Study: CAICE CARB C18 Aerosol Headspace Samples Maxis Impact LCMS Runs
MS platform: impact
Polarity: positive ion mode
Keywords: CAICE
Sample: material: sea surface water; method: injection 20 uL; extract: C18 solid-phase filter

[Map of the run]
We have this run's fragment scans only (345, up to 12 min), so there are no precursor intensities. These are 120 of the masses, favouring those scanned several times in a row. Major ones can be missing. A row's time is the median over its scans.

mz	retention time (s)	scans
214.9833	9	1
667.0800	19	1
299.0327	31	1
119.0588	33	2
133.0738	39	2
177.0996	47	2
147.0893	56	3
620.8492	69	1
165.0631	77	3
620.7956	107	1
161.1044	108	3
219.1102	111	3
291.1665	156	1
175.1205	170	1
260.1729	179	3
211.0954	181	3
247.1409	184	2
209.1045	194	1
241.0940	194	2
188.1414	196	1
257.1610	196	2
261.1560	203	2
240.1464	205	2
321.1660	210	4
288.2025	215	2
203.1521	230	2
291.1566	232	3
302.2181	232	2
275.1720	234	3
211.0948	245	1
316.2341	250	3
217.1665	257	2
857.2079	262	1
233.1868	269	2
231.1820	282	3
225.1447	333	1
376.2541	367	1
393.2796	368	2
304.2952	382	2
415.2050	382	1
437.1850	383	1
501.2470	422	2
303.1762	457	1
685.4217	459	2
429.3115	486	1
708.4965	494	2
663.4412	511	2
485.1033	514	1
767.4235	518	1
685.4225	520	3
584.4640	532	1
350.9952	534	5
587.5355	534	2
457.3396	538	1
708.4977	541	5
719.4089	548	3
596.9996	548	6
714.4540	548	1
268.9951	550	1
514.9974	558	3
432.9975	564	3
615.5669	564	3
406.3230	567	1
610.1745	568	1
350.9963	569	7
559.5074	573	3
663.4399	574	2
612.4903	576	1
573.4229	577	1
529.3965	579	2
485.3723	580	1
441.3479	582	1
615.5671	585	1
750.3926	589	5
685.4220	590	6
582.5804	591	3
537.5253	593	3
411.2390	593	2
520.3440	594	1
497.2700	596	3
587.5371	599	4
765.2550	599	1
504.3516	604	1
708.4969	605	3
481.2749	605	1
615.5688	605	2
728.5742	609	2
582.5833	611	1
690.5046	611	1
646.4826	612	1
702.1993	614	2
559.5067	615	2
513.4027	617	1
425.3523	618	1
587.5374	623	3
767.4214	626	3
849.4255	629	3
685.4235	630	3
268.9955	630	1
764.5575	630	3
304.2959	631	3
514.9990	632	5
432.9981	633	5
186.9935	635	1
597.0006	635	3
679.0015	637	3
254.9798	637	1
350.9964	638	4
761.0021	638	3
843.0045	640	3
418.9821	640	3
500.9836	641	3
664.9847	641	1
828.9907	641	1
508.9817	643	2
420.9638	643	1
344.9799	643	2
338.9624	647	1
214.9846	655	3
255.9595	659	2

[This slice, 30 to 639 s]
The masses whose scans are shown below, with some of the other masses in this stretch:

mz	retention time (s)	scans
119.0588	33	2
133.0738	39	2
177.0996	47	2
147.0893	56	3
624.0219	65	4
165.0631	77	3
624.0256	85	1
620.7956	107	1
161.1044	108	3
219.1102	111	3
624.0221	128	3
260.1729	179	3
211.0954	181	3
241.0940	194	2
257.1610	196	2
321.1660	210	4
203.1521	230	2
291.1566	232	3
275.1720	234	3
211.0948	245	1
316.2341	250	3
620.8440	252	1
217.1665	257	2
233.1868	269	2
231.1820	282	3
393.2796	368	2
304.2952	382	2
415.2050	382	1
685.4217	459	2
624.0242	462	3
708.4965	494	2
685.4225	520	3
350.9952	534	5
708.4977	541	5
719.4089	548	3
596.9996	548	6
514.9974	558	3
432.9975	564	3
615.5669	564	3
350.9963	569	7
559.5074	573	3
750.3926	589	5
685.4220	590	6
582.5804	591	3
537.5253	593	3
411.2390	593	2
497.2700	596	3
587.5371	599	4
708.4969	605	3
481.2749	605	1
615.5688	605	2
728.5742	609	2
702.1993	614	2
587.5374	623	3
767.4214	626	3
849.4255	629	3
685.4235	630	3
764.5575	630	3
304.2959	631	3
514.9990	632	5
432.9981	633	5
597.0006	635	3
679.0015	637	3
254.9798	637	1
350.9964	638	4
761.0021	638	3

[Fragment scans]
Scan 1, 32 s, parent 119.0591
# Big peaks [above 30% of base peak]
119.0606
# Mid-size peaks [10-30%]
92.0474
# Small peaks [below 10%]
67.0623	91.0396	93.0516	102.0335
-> Ion formula probably C7H7N2+. A better scan would help confirm this.

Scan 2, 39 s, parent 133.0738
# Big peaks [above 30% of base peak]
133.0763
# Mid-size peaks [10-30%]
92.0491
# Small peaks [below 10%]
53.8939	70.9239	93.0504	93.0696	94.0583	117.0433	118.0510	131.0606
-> Ion formula probably C8H9N2+. A better scan would help confirm this.
Fragment ions: m/z 133.0763 C8H9N2+ (precursor) | m/z 117.0433 C7H5N2+ (loss of CH4) | m/z 93.0696 C7H9+ (loss of CN2) | m/z 92.0491 C6H6N+ (loss of C2H3N)

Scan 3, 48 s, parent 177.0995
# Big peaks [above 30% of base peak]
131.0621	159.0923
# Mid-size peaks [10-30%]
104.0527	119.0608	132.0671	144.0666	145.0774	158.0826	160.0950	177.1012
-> Likely formula C10H12N2O ([M+H]+, ion C10H13N2O+).
Candidates for C10H12N2O [M+H]+, with the chance of each: 3-(1H-benzimidazol-2-yl)propan-1-ol, OCCCc1nc2ccccc2[nH]1: 45% | something else: 55%
Fragment ions: m/z 177.1012 C10H13N2O+ (precursor) | m/z 159.0923 C10H11N2+ (loss of H2O) | m/z 145.0774 C9H9N2+ (loss of CH4O) | m/z 131.0621 C8H7N2+ (loss of C2H6O) | m/z 119.0608 C7H7N2+ (loss of C3H6O)

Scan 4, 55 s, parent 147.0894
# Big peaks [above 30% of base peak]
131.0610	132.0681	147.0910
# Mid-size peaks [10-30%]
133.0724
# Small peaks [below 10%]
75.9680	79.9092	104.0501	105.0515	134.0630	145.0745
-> Likely formula C9H10N2 ([M+H]+, ion C9H11N2+). A better scan would help confirm this.
Candidates for C9H10N2 [M+H]+, with the chance of each: 2-Ethylbenzimidazole, CCc1nc2ccccc2[nH]1: 45% | something else: 55%
Fragment ions: m/z 147.0910 C9H11N2+ (precursor) | m/z 131.0610 C8H7N2+ (loss of CH4) | m/z 104.0501 C7H6N+ (loss of C2H5N)

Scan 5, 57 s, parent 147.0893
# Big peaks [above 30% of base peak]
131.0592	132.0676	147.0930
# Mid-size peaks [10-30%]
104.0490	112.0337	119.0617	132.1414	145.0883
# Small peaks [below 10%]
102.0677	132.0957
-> Ion formula probably C9H11N2+.
Candidates for C9H10N2 [M+H]+, with the chance of each: 2-Ethylbenzimidazole, CCc1nc2ccccc2[nH]1: 35% | Dimethylbenzimidazole, Cc1cc2nc[nH]c2cc1C: 9% | something else: 56%
Fragment ions: m/z 131.0592 C8H7N2+ (loss of CH4) | m/z 119.0617 C7H7N2+ (loss of C2H4) | m/z 104.0490 C7H6N+ (loss of C2H5N)

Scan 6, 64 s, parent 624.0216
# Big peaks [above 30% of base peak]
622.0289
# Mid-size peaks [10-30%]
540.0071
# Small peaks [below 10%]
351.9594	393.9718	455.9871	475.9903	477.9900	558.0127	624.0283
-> Likely inorganic or metal-containing ion. A better scan would help confirm this.

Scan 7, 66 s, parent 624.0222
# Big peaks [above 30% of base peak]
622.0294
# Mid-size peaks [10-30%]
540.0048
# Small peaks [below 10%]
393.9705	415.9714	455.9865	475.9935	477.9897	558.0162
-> Likely inorganic or metal-containing ion. A better scan would help confirm this.

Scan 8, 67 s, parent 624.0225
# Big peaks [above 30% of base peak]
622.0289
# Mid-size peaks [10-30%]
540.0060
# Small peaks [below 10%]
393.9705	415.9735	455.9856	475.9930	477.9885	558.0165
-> Likely inorganic or metal-containing ion. A better scan would help confirm this.

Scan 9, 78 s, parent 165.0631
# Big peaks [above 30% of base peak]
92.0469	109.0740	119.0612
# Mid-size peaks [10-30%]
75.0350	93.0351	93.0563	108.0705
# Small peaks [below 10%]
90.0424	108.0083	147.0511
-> Composition C8H9N2O2+; not identified further. A better scan would help confirm this. Much of the strong signal is not assigned to this ion.

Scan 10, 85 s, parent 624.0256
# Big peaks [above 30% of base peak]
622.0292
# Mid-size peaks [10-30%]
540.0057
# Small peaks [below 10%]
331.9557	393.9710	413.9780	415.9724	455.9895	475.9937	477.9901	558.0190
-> Likely inorganic or metal-containing ion. A better scan would help confirm this.

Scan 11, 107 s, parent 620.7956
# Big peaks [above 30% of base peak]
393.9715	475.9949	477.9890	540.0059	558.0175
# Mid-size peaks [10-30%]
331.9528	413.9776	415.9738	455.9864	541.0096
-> Likely inorganic or metal-containing ion.

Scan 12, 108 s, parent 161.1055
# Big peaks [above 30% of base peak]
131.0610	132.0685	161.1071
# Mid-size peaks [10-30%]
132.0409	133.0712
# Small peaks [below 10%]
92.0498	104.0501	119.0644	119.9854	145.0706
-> Likely formula C10H12N2 ([M+H]+, ion C10H13N2+). A better scan would help confirm this.
Candidates for C10H12N2 [M+H]+, with the chance of each: 2-propyl-1H-benzimidazole, CCCc1nc2ccccc2[nH]1: 35% | something else: 65%
Fragment ions: m/z 161.1071 C10H13N2+ (precursor) | m/z 131.0610 C8H7N2+ (loss of C2H6) | m/z 104.0501 C7H6N+ (loss of C3H7N) | m/z 92.0498 C6H6N+ (loss of C4H7N)

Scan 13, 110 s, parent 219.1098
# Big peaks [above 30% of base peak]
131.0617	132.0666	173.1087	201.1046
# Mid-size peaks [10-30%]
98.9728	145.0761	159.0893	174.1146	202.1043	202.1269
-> [M+H]+ of C12H14N2O2; best candidate, uncertain: 5-(1H-benzimidazol-2-yl)pentanoic acid, O=C(O)CCCCc1nc2ccccc2[nH]1. Likely class: Benzimidazoles.
Candidates for C12H14N2O2 [M+H]+, with the chance of each: 5-(1H-benzimidazol-2-yl)pentanoic acid, O=C(O)CCCCc1nc2ccccc2[nH]1: 52% | 5-pyrazolo[1,5-a]pyridin-2-ylpentanoic acid, O=C(O)CCCCc1cc2ccccn2n1: 3% | something else: 45%
Fragment ions: m/z 201.1046 C12H13N2O+ (loss of H2O) | m/z 173.1087 C11H13N2+ (loss of CH2O2) | m/z 145.0761 C9H9N2+ (loss of C3H6O2) | m/z 131.0617 C8H7N2+ (loss of C4H8O2)

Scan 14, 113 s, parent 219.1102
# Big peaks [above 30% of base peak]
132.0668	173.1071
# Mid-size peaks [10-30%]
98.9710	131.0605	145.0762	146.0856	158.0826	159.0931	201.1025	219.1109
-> Ion formula probably C12H15N2O2+.
Candidates for C12H14N2O2 [M+H]+, with the chance of each: 5-(1H-benzimidazol-2-yl)pentanoic acid, O=C(O)CCCCc1nc2ccccc2[nH]1: 12% | 2-(2-propan-2-ylbenzimidazol-1-yl)acetic acid, CC(C)c1nc2ccccc2n1CC(=O)O: 3% | something else: 85%
Fragment ions: m/z 219.1109 C12H15N2O2+ (precursor) | m/z 201.1025 C12H13N2O+ (loss of H2O) | m/z 173.1071 C11H13N2+ (loss of CH2O2) | m/z 159.0931 C10H11N2+ (loss of C2H4O2) | m/z 145.0762 C9H9N2+ (loss of C3H6O2) | m/z 131.0605 C8H7N2+ (loss of C4H8O2)

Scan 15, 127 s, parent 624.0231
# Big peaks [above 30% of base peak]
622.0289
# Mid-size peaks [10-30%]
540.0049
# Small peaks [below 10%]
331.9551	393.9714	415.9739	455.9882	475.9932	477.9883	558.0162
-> Likely inorganic or metal-containing ion. A better scan would help confirm this.

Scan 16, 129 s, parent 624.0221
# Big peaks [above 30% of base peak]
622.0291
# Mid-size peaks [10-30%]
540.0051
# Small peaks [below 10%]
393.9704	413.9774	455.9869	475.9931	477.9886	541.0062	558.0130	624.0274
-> Likely inorganic or metal-containing ion. A better scan would help confirm this.

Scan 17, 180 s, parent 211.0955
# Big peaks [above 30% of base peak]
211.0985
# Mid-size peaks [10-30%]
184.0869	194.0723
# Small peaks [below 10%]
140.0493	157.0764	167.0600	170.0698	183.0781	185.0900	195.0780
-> Tentatively 2,3-Phenazinediamine, Nc1cc2nc3ccccc3nc2cc1N or a related isomer (C12H10N4, [M+H]+). Likely class: Diazanaphthalenes. A better scan would help confirm this.
Candidates for C12H10N4 [M+H]+, with the chance of each: 2,3-Phenazinediamine, Nc1cc2nc3ccccc3nc2cc1N: 39% | phenazine-2,8-diamine, Nc1ccc2nc3ccc(N)cc3nc2c1: 4% | phenazine-2,7-diamine, Nc1ccc2nc3cc(N)ccc3nc2c1: 4% | phenazine-1,3-diamine, Nc1cc(N)c2nc3ccccc3nc2c1: 3% | something else: 50%
Fragment ions: m/z 211.0985 C12H11N4+ (precursor) | m/z 194.0723 C12H8N3+ (loss of NH3) | m/z 184.0869 C11H10N3+ (loss of HCN) | m/z 170.0698 C10H8N3+ (loss of C2H3N) | m/z 167.0600 C11H7N2+ (loss of CH4N2) | m/z 157.0764 C10H9N2+ (loss of C2H2N2) | m/z 140.0493 C10H6N+ (loss of C2H5N3)

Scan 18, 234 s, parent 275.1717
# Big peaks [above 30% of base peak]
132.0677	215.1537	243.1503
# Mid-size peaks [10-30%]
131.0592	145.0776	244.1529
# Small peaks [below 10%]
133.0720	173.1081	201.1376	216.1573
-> Likely formula C16H22N2O2 ([M+H]+, ion C16H23N2O2+). A better scan would help confirm this.
Candidates for C16H22N2O2 [M+H]+, with the chance of each: COC(=O)CCCCCCCc1nc2ccccc2[nH]1 (in silico): 20% | something else: 80%
Fragment ions: m/z 243.1503 C15H19N2O+ (loss of CH4O) | m/z 215.1537 C14H19N2+ (loss of C2H4O2) | m/z 201.1376 C13H17N2+ (loss of C3H6O2) | m/z 173.1081 C11H13N2+ | m/z 145.0776 C9H9N2+ | m/z 131.0592 C8H7N2+

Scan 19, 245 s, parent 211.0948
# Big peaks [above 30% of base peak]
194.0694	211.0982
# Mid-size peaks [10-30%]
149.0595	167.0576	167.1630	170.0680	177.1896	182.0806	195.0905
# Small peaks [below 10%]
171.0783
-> Ion formula probably C12H11N4+. A better scan would help confirm this.

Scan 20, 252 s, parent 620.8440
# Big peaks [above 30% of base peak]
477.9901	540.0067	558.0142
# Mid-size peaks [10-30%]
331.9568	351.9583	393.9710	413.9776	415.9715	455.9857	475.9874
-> Likely inorganic or metal-containing ion.

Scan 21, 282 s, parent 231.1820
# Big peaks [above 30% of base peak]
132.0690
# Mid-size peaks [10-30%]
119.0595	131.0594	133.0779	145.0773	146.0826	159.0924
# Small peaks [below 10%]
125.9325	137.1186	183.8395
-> [M+H]+ of C15H22N2; best candidate, uncertain: 2-octyl-1H-benzimidazole, CCCCCCCCc1nc2ccccc2[nH]1. Likely class: Benzimidazoles. A better scan would help confirm this.
Candidates for C15H22N2 [M+H]+, with the chance of each: 2-octyl-1H-benzimidazole, CCCCCCCCc1nc2ccccc2[nH]1: 58% | something else: 42%
Fragment ions: m/z 159.0924 C10H11N2+ (loss of C5H12) | m/z 145.0773 C9H9N2+ (loss of C6H14) | m/z 133.0779 C8H9N2+ (loss of C7H14) | m/z 131.0594 C8H7N2+ | m/z 119.0595 C7H7N2+

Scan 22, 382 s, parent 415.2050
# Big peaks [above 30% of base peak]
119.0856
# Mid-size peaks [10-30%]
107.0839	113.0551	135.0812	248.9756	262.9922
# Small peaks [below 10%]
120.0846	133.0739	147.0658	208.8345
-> Likely formula C22H32O6 ([M+Na]+, ion C22H32NaO6+).
Candidates for C22H32O6 [M+Na]+, with the chance of each: CC(=O)OC1(C)C(OC(=O)C2(C)OC2C)CCC2(C)CC(=O)C(=C(C)C)CC21: 10% | something else: 90%
Fragment ions: m/z 147.0658 C6H11O4+ | m/z 135.0812 C9H11O+ | m/z 119.0856 C9H11+

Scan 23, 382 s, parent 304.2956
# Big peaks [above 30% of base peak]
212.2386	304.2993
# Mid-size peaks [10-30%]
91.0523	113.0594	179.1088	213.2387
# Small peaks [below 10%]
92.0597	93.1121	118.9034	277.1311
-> Tentatively Benzododecinium, CCCCCCCCCCCC[N+](C)(C)Cc1ccccc1 or a related isomer (C21H38N, [M]+).
Candidates for C21H38N [M]+, with the chance of each: Benzododecinium, CCCCCCCCCCCC[N+](C)(C)Cc1ccccc1: 43% | benzyl-decyl-diethylazanium, CCCCCCCCCC[N+](CC)(CC)Cc1ccccc1: 3% | something else: 54%
Fragment ions: m/z 304.2993 C21H38N+ (precursor) | m/z 212.2386 C14H30N+ (loss of C7H8) | m/z 91.0523 C7H7+

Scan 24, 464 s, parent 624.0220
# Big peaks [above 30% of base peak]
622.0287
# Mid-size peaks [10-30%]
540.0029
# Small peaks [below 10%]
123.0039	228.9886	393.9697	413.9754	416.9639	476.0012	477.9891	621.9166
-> Likely inorganic or metal-containing ion.

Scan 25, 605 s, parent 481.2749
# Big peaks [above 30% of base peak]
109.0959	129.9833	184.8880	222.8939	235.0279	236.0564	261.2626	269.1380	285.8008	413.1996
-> Ion formula probably C30H38N2NaO2+. This ion alone may not settle the call.

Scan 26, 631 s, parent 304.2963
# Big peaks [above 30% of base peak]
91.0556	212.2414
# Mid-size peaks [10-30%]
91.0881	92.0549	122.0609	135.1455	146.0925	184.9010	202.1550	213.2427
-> Composition C21H38N+; not identified further. Much of the strong signal is not assigned to this ion.

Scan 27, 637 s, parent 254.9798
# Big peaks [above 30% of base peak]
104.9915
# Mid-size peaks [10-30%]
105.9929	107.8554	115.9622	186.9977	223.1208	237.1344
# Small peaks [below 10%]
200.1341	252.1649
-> Reads as salt cluster ion (C5H7O6Na4+). A better scan would help confirm this.

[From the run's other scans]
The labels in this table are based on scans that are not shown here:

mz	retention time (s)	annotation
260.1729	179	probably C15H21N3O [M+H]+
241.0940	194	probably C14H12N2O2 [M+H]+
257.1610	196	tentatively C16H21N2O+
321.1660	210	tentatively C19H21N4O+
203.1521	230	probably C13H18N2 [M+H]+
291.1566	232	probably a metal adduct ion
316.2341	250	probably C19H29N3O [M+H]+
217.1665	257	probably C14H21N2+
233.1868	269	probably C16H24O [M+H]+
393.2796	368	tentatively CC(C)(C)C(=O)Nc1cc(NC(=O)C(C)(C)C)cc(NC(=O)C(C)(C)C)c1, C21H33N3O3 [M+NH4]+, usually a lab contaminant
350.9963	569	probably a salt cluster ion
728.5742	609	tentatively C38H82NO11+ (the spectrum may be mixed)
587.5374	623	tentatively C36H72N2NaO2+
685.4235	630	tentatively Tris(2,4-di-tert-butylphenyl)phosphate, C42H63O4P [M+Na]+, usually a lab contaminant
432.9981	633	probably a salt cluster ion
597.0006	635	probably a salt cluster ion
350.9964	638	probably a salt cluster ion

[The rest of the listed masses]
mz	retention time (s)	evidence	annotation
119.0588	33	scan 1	tentatively C7H7N2+
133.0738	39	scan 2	tentatively C8H9N2+
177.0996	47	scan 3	probably C10H12N2O [M+H]+
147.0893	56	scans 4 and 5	probably C9H10N2 [M+H]+
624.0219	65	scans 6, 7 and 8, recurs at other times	probably an inorganic or metal-containing ion (perhaps background, or a peak's tail)
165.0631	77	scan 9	probably C8H9N2O2+ (the spectrum may be mixed)
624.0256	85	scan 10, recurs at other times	probably an inorganic or metal-containing ion (perhaps background, or a peak's tail)
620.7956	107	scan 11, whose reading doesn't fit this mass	no label
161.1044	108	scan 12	probably C10H12N2 [M+H]+
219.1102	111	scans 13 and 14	tentatively 5-(1H-benzimidazol-2-yl)pentanoic acid, C12H14N2O2 [M+H]+
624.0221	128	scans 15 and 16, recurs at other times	probably an inorganic or metal-containing ion (perhaps background, or a peak's tail)
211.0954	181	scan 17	tentatively 2,3-Phenazinediamine or an isomer, C12H10N4 [M+H]+
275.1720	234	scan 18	probably C16H22N2O2 [M+H]+
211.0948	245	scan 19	tentatively C12H11N4+
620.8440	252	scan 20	probably an inorganic or metal-containing ion
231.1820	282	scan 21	tentatively 2-octyl-1H-benzimidazole, C15H22N2 [M+H]+
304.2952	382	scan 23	tentatively Benzododecinium or an isomer, C21H38N [M]+, usually a lab contaminant
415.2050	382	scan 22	probably C22H32O6 [M+Na]+
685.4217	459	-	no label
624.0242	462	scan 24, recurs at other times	probably an inorganic or metal-containing ion (perhaps background, or a peak's tail)
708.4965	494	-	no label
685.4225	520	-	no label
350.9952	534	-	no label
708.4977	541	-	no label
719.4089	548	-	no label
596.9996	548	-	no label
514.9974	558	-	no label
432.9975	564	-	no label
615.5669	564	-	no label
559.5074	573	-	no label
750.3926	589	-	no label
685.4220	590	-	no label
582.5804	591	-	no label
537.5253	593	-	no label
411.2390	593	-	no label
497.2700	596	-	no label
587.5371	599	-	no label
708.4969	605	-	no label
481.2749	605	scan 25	tentatively C30H38N2NaO2+
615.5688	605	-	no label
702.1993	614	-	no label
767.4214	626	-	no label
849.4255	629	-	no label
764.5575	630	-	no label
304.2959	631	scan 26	probably C21H38N+ (the spectrum may be mixed)
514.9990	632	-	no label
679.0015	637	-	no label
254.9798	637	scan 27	probably a salt cluster ion
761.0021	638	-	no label